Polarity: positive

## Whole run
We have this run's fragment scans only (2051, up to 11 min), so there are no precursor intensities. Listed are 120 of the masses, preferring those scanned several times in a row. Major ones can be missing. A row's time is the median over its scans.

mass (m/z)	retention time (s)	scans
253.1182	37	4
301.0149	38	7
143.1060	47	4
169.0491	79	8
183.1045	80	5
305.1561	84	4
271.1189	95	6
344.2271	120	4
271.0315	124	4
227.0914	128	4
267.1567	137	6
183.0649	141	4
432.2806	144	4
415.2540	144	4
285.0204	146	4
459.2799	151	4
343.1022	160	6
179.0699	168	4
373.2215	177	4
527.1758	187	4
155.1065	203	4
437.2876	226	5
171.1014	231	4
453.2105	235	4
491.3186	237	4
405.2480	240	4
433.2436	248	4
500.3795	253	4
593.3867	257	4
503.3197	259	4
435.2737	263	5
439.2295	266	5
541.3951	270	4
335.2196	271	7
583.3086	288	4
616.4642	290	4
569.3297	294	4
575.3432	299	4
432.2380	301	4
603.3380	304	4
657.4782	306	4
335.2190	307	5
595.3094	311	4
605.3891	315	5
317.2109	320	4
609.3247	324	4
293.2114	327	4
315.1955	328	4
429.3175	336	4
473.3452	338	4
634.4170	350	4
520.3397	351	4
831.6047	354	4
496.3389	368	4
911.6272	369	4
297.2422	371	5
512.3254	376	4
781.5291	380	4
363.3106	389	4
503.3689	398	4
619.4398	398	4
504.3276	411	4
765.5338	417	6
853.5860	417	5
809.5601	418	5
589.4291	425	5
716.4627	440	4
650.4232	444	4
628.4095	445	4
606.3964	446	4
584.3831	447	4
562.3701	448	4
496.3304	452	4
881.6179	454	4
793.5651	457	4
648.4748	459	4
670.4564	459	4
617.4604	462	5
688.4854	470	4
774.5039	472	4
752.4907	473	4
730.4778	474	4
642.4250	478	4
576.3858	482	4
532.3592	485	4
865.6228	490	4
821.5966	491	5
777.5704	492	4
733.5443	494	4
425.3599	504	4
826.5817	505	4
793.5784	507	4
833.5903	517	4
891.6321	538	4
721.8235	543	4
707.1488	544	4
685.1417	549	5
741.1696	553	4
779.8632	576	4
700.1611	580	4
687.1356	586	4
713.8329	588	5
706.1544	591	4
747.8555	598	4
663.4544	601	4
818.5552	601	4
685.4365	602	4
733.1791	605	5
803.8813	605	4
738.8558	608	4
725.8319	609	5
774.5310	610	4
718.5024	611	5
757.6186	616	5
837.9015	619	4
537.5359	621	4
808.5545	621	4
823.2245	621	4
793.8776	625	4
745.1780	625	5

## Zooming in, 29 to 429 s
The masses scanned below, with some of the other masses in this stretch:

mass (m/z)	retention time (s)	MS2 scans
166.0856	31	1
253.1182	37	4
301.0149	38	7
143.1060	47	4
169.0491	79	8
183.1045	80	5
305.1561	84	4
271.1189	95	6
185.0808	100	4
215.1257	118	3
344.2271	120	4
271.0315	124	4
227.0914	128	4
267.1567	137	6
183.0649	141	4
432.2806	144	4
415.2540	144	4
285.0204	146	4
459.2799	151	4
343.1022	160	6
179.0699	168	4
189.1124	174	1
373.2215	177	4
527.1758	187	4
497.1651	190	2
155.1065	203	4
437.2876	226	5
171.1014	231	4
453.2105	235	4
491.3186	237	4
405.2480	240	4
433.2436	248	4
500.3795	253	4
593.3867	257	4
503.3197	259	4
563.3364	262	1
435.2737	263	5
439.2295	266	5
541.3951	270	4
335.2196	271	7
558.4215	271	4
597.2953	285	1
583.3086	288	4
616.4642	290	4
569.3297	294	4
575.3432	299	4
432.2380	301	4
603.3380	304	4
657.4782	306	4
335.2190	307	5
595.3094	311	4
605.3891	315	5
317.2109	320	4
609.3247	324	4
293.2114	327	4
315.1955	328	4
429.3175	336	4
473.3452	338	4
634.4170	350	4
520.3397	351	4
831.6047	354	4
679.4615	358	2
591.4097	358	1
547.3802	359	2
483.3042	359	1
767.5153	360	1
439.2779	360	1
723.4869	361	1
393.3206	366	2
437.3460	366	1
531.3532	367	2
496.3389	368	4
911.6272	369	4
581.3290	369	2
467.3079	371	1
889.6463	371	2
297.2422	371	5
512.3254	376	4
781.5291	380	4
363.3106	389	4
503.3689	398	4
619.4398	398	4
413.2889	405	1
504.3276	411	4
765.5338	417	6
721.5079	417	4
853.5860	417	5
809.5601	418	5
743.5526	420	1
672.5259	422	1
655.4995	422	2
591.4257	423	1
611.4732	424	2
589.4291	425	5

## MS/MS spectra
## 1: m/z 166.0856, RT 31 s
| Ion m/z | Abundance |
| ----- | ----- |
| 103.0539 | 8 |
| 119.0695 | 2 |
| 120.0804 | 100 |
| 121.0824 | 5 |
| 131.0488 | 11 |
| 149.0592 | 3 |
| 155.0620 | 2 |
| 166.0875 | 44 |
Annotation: Composition C9H12NO2+; not identified further. Likely class: Carboxylic acids and derivatives.
Annotated peaks: 166.0875 precursor; 131.0488 C9H7O+ (H2O + NH3 lost); 120.0804 C8H10N+ (CH2O2 lost); 103.0539 C8H7+ (CH5NO2 lost)

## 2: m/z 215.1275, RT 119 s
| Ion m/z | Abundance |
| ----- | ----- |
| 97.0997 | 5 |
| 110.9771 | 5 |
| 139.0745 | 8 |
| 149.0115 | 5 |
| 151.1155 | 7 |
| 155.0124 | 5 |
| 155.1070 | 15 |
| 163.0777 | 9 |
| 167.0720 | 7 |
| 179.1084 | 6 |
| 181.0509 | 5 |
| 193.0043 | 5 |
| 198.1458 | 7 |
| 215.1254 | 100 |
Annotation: Mass differences fit C2H4O2 to 155.1070. Fragments with one fitting formula: 155.1070 C9H15O2+.

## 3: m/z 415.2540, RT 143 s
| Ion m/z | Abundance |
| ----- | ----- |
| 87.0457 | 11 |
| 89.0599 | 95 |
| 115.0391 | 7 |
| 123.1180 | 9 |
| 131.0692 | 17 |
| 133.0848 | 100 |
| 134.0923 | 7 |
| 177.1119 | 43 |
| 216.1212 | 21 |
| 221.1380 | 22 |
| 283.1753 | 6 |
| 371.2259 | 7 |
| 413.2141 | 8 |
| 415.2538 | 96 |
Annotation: Likely Nonaethylene glycol, OCCOCCOCCOCCOCCOCCOCCOCCOCCO (C18H38O10, [M+H]+). Likely class: Organooxygen compounds. This scan alone may not settle the call.
Annotated peaks: 415.2538 precursor; 371.2259 C16H35O9+ (C2H4O lost); 283.1753 C12H27O7+; 221.1380 C10H21O5+; 177.1119 C8H17O4+; 133.0848 C6H13O3+; 131.0692 C6H11O3+; 115.0391 C5H7O3+; 89.0599 C4H9O2+
Ranked candidates for C18H38O10 [M+H]+: Nonaethylene glycol, OCCOCCOCCOCCOCCOCCOCCOCCOCCO (90%); other (10%)

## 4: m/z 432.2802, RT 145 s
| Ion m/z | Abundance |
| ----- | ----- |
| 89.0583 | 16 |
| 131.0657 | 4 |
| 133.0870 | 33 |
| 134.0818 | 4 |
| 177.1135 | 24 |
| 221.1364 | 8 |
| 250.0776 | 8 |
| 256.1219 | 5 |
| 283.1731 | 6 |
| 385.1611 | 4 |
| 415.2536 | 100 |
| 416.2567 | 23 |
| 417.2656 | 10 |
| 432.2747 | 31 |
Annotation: Appears at about the same time as scan 3, and the two masses fit one molecule, C18H38O10, as [M+H]+ there and [M+NH4]+ here. That would make the ion C18H42NO10+.
Annotated peaks: 432.2747 precursor; 415.2536 C18H39O10+ (NH3 lost); 177.1135 C11H15NO+•

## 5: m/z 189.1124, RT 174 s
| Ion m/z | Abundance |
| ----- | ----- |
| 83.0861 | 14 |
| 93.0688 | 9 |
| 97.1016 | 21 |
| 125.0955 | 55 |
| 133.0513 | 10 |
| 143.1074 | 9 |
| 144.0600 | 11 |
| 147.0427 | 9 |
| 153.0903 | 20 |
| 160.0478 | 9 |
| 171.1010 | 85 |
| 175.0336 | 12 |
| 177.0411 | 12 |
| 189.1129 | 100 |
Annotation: C9H17O4+; most likely C9H16O4 as [M+H]+. No structure assigned.
Annotated peaks: 189.1129 precursor; 171.1010 C9H15O3+ (H2O lost); 153.0903 C9H13O2+ (2 H2O lost); 125.0955 C8H13O+ (CH2O2 + H2O lost); 97.1016 C7H13+ (C2H4O4 lost); 93.0688 C7H9+; 83.0861 C6H11+

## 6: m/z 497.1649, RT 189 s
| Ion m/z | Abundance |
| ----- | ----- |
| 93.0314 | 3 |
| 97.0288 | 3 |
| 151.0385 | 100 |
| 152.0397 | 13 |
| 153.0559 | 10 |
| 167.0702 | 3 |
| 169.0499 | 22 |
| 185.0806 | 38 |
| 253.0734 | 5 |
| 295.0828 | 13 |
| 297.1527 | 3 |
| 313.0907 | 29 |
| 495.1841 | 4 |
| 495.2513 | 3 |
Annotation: C23H29O12+; most likely C23H28O12 as [M+H]+. No structure assigned. Likely class: Tannins.
Annotated peaks: 313.0907 C14H17O8+; 185.0806 C9H13O4+; 169.0499 C8H9O4+; 151.0385 C8H7O3+
Ranked candidates for C23H28O12 [M+H]+: COc1cc(C(=O)OCC2OC(Oc3cc(OC)c(OC)c(OC)c3)C(O)C(O)C2O)ccc1O (52%); other (48%)

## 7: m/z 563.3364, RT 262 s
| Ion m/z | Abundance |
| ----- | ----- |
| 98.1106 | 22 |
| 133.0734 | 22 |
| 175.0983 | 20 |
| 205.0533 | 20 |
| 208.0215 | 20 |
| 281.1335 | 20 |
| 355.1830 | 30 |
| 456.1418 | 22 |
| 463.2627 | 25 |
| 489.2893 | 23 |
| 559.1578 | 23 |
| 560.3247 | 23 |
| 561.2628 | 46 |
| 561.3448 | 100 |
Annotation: Unknown.

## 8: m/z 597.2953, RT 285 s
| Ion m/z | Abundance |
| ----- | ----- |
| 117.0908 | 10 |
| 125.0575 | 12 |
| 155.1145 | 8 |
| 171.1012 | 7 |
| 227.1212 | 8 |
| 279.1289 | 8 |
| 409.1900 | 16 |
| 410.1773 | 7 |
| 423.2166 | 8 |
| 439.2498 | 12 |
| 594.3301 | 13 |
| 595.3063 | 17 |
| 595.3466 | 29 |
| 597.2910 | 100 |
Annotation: Fragments with one fitting formula: 171.1012 C9H15O3+, 117.0908 C6H13O2+.

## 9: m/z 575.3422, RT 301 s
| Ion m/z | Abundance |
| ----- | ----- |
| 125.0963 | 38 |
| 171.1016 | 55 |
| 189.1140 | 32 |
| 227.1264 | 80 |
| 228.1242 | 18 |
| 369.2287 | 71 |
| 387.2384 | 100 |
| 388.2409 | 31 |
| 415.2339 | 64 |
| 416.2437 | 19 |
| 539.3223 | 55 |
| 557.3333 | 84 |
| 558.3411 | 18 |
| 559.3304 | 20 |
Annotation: C29H51O11+; most likely C29H50O11 as [M+H]+. No structure assigned. Likely class: Glycerolipids.
Annotated peaks: 558.3411 C29H50O10+•; 557.3333 C29H49O10+ (H2O lost); 539.3223 C29H47O9+ (2 H2O lost); 387.2384 C20H35O7+; 227.1264 C12H19O4+; 171.1016 C9H15O3+; 125.0963 C8H13O+

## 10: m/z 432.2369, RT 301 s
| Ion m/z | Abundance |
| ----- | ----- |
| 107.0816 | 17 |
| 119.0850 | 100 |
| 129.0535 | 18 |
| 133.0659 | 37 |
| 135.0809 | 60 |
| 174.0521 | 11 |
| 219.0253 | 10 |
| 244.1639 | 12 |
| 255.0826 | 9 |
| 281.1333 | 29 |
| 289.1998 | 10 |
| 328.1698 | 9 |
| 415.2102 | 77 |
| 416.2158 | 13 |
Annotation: Composition C24H34NO6+; not identified further.
Annotated peaks: 415.2102 C24H31O6+ (NH3 lost); 328.1698 C23H22NO+; 289.1998 C15H29O5+; 135.0809 C9H11O+; 129.0535 C6H9O3+; 119.0850 C9H11+

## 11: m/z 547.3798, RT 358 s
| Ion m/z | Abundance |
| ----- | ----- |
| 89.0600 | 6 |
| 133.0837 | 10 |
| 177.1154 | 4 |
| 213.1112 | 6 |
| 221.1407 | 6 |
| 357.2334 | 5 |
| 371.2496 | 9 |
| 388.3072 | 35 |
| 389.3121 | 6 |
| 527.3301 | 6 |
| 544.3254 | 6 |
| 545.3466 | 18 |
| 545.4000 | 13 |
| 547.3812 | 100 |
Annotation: Fragments with one fitting formula: 89.0600 C4H9O2+. Commonly read as 89.0600 (polyethylene glycol unit), though other structures fit.

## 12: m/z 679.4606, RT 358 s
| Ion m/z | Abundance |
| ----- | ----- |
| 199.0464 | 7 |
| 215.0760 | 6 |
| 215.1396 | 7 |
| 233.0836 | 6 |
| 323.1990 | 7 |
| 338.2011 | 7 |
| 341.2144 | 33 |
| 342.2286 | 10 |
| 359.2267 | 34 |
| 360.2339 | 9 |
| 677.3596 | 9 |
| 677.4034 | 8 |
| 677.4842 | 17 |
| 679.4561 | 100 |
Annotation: Tentative composition C33H68NaO12+. Another ion of the same compound would help confirm this.

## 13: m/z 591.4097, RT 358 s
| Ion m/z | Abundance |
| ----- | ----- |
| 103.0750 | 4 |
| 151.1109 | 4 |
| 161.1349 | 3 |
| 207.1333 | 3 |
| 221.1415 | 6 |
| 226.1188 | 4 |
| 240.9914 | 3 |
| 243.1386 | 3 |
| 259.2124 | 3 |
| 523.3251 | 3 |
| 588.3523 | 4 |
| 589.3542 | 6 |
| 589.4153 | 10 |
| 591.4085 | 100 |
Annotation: Fragments with one fitting formula: 103.0750 C5H11O2+.

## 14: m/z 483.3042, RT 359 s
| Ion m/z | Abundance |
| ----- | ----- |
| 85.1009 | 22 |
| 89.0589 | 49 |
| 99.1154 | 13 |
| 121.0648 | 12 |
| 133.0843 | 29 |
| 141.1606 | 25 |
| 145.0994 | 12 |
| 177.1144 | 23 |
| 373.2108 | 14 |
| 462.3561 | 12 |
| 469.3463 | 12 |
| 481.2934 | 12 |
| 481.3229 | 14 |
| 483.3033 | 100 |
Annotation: Fragments with one fitting formula: 121.0648 C8H9O+, 89.0589 C4H9O2+, 85.1009 C6H13+. Commonly read as 89.0589 (polyethylene glycol unit), though other structures fit.

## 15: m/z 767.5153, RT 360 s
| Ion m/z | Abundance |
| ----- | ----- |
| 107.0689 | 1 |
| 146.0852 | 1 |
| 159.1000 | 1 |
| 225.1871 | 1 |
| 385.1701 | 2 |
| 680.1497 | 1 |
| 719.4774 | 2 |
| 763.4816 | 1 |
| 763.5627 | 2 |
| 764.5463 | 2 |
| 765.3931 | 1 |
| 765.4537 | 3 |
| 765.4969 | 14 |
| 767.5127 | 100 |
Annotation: Tentative composition C37H76NaO14+. Another ion of the same compound would help confirm this.

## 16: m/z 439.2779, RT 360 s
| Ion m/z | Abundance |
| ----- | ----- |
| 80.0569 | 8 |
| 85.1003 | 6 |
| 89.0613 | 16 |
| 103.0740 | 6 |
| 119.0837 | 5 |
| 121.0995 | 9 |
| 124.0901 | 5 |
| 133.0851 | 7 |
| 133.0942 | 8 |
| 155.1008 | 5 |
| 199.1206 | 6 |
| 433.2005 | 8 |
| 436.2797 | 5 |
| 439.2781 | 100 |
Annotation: No confident match or formula.

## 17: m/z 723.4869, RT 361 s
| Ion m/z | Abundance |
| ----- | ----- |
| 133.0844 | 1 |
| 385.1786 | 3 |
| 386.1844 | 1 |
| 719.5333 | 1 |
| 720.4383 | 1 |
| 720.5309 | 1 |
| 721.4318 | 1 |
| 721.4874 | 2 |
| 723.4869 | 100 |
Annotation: Tentative composition C35H72NaO13+. Another ion of the same compound would help confirm this.

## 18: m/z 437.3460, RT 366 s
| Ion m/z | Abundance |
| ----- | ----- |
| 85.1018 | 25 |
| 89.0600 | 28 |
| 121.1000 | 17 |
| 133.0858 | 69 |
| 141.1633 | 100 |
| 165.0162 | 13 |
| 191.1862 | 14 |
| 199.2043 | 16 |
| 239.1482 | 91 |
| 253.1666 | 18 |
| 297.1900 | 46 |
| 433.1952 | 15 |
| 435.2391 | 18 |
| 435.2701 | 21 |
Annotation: C23H49O7+; most likely C23H48O7 as [M+H]+. No structure assigned.
Annotated peaks: 297.1900 C13H29O7+; 239.1482 C10H23O6+; 199.2043 C13H27O+; 141.1633 C10H21+; 133.0858 C6H13O3+; 89.0600 C4H9O2+; 85.1018 C6H13+
Ranked candidates for C23H48O7 [M+H]+: CCCCCCCCCCCOCCOCCOCCOCCOCCOCCO (20%); CCCCCCCCCCCCOCC(O)COCCOCCOCCOCCO (4%); CCCCCCOCCOCCOCCCOCCOCCOCCCCCCO (3%); other (73%)

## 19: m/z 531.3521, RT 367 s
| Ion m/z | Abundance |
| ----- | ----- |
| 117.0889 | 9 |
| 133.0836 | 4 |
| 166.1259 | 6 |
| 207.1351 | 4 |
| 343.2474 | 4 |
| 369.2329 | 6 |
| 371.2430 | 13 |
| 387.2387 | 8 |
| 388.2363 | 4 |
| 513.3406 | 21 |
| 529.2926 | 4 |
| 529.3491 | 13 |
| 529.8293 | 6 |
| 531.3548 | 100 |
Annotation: Mass differences fit H2O to 513.3406.

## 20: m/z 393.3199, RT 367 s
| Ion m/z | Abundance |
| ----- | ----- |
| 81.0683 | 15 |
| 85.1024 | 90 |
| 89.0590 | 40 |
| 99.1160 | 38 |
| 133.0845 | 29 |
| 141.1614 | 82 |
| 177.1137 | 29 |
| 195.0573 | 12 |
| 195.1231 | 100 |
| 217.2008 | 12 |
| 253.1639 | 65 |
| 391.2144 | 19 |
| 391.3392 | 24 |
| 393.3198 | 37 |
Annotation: Fragments with one fitting formula: 99.1160 C7H15+, 89.0590 C4H9O2+. Commonly read as 89.0590 (polyethylene glycol unit), though other structures fit.

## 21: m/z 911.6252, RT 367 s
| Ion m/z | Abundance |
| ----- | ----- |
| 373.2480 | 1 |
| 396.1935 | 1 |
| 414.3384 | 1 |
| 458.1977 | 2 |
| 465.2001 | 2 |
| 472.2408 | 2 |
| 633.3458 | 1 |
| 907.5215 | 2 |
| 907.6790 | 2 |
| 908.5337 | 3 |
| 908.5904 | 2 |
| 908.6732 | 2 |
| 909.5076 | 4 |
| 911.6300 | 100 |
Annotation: Tentative composition C45H92NaO16+. Another ion of the same compound would help confirm this.

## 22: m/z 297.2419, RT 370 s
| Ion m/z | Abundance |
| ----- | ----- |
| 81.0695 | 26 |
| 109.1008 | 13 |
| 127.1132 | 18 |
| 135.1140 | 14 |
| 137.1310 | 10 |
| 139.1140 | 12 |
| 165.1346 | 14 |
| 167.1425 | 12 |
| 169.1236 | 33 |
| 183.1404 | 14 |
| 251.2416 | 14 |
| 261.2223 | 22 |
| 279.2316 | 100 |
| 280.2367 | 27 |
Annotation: Composition C18H33O3+; not identified further.

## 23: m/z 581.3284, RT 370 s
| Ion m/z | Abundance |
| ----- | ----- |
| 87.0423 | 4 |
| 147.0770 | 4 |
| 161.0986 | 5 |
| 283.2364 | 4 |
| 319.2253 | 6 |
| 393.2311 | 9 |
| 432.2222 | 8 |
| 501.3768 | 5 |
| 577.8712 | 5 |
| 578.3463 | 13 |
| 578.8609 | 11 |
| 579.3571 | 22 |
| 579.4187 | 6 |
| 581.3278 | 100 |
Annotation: Composition C29H50NaO10+; not identified further. This scan alone may not settle the call.

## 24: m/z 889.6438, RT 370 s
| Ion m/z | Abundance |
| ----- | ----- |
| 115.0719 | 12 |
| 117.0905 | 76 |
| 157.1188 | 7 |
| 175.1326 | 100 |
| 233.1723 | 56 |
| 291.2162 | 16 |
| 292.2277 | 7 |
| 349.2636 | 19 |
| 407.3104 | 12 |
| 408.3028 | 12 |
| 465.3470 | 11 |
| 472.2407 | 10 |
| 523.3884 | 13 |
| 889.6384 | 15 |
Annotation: Tentatively CC(O)COC(C)COC(C)COC(C)COC(C)COC(C)COC(C)COC(C)COC(C)COC(C)COC(C)COC(C)COC(C)COC(C)COC(C)CO (C45H92O16, [M+H]+). This scan alone may not settle the call.
Annotated peaks: 889.6384 precursor; 408.3028 C28H40O2+•; 291.2162 C15H31O5+; 175.1326 C9H19O3+; 117.0905 C6H13O2+
Ranked candidates for C45H92O16 [M+H]+: CC(O)COC(C)COC(C)COC(C)COC(C)COC(C)COC(C)COC(C)COC(C)COC(C)COC(C)COC(C)COC(C)COC(C)COC(C)CO (65%); other (35%)

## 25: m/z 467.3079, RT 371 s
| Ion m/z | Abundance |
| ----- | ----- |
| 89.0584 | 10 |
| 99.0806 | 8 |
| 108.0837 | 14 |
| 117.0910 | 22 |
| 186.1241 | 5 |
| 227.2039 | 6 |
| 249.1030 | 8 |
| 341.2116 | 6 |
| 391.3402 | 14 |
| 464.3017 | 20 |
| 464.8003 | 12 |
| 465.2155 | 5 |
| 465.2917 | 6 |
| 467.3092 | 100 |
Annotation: Fragments with one fitting formula: 117.0910 C6H13O2+, 99.0806 C6H11O+.

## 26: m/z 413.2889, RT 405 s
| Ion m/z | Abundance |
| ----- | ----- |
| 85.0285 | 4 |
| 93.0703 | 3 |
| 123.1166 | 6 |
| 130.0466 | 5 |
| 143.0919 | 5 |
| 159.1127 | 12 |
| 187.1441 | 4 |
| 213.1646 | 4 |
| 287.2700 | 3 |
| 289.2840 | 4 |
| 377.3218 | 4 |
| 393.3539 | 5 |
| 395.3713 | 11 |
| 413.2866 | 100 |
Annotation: Fragments with one fitting formula: 159.1127 C7H15N2O2+, 143.0919 C5H11N4O+, 123.1166 C9H15+, 93.0703 C7H9+, 85.0285 C4H5O2+.

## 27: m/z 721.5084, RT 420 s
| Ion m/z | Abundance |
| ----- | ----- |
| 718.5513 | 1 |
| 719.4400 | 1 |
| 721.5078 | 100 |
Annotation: Composition C36H74NaO12+; not identified further. Another ion of the same compound would help confirm this.

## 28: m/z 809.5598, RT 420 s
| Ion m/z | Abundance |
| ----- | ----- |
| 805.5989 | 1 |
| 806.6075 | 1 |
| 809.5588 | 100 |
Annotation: Tentative composition C40H82NaO14+. Another ion of the same compound would help confirm this.

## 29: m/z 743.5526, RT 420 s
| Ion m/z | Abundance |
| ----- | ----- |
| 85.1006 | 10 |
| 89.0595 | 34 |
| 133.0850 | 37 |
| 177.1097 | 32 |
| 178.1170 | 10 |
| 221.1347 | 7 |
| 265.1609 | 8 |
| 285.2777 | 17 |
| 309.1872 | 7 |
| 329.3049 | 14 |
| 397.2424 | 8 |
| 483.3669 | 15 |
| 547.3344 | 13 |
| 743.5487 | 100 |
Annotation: Tentative composition C38H79O13+. This scan alone may not settle the call.

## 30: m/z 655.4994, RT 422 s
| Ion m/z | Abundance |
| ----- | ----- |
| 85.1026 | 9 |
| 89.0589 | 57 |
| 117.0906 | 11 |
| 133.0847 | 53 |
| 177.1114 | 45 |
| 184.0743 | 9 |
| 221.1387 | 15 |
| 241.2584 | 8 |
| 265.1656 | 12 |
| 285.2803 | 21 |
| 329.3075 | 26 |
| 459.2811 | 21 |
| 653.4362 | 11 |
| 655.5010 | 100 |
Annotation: Tentative composition C34H71O11+. This scan alone may not settle the call.

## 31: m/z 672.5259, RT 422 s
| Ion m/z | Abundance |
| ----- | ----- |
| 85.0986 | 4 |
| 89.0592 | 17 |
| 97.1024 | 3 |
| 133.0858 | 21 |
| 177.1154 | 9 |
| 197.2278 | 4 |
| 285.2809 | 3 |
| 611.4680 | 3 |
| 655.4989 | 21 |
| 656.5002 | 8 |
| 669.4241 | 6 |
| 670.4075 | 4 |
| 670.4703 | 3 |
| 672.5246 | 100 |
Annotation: Tentative composition C34H74NO11+. This scan alone may not settle the call.
Annotated peaks: 672.5246 precursor; 655.4989 C34H71O11+ (NH3 lost); 177.1154 C11H15NO+•; 133.0858 C6H13O3+; 89.0592 C4H9O2+

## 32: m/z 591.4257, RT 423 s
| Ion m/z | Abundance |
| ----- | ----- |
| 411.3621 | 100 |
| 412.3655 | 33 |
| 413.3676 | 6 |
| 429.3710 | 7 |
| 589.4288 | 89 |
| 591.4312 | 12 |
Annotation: C35H59O7+; most likely C35H58O7 as [M+H]+. No structure assigned.

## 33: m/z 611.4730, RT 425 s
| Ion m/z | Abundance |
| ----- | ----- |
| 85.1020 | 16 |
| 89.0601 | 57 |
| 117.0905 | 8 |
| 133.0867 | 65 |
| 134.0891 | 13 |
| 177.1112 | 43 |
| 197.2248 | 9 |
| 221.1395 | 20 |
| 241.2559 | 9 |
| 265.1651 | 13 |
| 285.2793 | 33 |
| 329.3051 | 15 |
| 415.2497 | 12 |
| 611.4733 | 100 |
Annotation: C32H67O10+; most likely C32H66O10 as [M+H]+. No structure assigned. Likely class: Organooxygen compounds. This scan alone may not settle the call.
Annotated peaks: 611.4733 precursor; 329.3051 C20H41O3+; 285.2793 C18H37O2+; 265.1651 C12H25O6+; 177.1112 C8H17O4+; 133.0867 C6H13O3+; 117.0905 C6H13O2+; 89.0601 C4H9O2+; 85.1020 C6H13+
Ranked candidates for C32H66O10 [M+H]+: CCCCCCCCCCCCCCOCCOCCOCCOCCOCCOCCOCCOCCOCCO (28%); CC(C)(C)OCCCCCCCCCCCCOCCOCCOCCOCCOCCOCCOCCOCCO (6%); CCCCCCCCCCCCOCCCCOCCOCCOCCOCCOCCOCCOCCOCCO (4%); CCCCCCCCCCCCOCCC(C)OCCOCCOCCOCCOCCOCCOCCOCCO (4%); other (58%)

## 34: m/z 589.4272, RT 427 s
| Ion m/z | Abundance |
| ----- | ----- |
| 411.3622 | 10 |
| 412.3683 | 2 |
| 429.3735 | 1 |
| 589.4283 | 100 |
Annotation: Tentative composition C30H62NaO9+. Another ion of the same compound would help confirm this.

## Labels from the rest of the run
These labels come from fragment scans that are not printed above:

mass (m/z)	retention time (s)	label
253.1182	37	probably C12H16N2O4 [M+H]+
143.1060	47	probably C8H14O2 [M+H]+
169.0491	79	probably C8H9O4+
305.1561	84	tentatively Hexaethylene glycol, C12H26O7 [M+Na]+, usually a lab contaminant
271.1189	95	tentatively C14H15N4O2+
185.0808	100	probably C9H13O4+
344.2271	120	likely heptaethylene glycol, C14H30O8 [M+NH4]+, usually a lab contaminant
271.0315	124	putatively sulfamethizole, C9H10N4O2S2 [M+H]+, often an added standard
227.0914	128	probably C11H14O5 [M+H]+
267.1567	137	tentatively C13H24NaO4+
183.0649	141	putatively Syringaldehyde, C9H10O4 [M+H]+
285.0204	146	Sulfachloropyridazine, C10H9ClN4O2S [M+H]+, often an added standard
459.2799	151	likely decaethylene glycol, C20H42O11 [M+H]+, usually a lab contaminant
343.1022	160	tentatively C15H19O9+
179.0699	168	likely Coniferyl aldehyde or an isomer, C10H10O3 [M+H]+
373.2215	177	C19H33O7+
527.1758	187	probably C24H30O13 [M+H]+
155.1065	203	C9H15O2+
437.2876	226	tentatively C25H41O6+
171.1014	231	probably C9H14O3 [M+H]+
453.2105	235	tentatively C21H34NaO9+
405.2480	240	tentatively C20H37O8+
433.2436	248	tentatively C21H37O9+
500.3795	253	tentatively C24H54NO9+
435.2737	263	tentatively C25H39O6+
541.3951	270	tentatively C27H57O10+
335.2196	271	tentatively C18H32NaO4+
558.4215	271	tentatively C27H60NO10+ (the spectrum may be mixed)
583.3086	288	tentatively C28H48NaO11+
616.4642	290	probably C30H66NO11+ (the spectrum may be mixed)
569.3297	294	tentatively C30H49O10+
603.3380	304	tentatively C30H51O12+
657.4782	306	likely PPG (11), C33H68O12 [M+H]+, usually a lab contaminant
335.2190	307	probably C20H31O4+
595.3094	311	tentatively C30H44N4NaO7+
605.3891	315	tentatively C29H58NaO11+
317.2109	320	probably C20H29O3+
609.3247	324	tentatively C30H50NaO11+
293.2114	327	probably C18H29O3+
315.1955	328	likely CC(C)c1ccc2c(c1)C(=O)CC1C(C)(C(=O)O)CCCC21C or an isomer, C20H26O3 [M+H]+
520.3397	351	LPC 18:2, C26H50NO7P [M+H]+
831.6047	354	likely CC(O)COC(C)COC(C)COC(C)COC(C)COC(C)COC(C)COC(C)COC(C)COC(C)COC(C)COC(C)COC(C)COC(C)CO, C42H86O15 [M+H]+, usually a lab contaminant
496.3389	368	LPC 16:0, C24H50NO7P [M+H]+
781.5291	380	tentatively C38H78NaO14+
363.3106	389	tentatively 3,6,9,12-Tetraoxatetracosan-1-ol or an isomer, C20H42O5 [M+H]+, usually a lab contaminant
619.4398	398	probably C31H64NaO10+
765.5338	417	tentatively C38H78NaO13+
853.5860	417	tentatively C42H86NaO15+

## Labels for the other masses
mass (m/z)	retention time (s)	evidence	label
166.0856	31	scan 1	C9H12NO2+
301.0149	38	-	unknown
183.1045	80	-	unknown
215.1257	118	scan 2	unknown
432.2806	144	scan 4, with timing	probably [M+NH4]+ of the molecule that gives 415.2540 (likely Nonaethylene glycol), usually a lab contaminant
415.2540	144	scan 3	likely Nonaethylene glycol, C18H38O10 [M+H]+, usually a lab contaminant
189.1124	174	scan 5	probably C9H16O4 [M+H]+
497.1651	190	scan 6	probably C23H28O12 [M+H]+
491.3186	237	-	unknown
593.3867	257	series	probably an ethoxylated polymer, in a series with steps of C2H4O
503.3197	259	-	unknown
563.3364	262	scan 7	unknown
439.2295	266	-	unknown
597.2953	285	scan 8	unknown
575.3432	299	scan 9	probably C29H50O11 [M+H]+
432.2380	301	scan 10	C24H34NO6+
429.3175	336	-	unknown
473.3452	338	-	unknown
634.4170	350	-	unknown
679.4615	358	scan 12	tentatively C33H68NaO12+
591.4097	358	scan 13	unknown
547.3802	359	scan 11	unknown
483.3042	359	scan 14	unknown
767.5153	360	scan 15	tentatively C37H76NaO14+
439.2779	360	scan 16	unknown
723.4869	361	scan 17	tentatively C35H72NaO13+
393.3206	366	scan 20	unknown
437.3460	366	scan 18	probably C23H48O7 [M+H]+
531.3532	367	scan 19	unknown
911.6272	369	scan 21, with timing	probably [M+Na]+ of the molecule that gives 889.6463 (C45H92O16), usually a lab contaminant
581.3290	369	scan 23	probably C29H50NaO10+
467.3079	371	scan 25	unknown
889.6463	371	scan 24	tentatively CC(O)COC(C)COC(C)COC(C)COC(C)COC(C)COC(C)COC(C)COC(C)COC(C)COC(C)COC(C)COC(C)COC(C)COC(C)CO, C45H92O16 [M+H]+, usually a lab contaminant
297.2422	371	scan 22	probably C18H33O3+
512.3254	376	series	probably an ethoxylated polymer, in a series with steps of C2H4O
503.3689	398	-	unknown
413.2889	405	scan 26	unknown
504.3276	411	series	probably an ethoxylated polymer, in a series with steps of C2H4O
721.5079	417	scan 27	probably C36H74NaO12+
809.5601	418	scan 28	tentatively C40H82NaO14+
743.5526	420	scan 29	tentatively C38H79O13+, in a PEG-type series, so probably a contaminant
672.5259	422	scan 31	tentatively C34H74NO11+
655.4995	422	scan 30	tentatively C34H71O11+, in a PEG-type series, so probably a contaminant
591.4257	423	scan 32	probably C35H58O7 [M+H]+
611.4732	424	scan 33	probably C32H66O10 [M+H]+, in a PEG-type series, so probably a contaminant
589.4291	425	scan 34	tentatively C30H62NaO9+

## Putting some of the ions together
- At 144 s, 2 masses probably come from one molecule, likely Nonaethylene glycol (C18H38O10), usually a lab contaminant: 415.2540 [M+H]+ and 432.2806 [M+NH4]+.
- At 371 s, 2 masses probably come from one molecule, tentatively CC(O)COC(C)COC(C)COC(C)COC(C)COC(C)COC(C)COC(C)COC(C)COC(C)COC(C)COC(C)COC(C)COC(C)COC(C)CO (C45H92O16), usually a lab contaminant: 889.6463 [M+H]+ and 911.6272 [M+Na]+.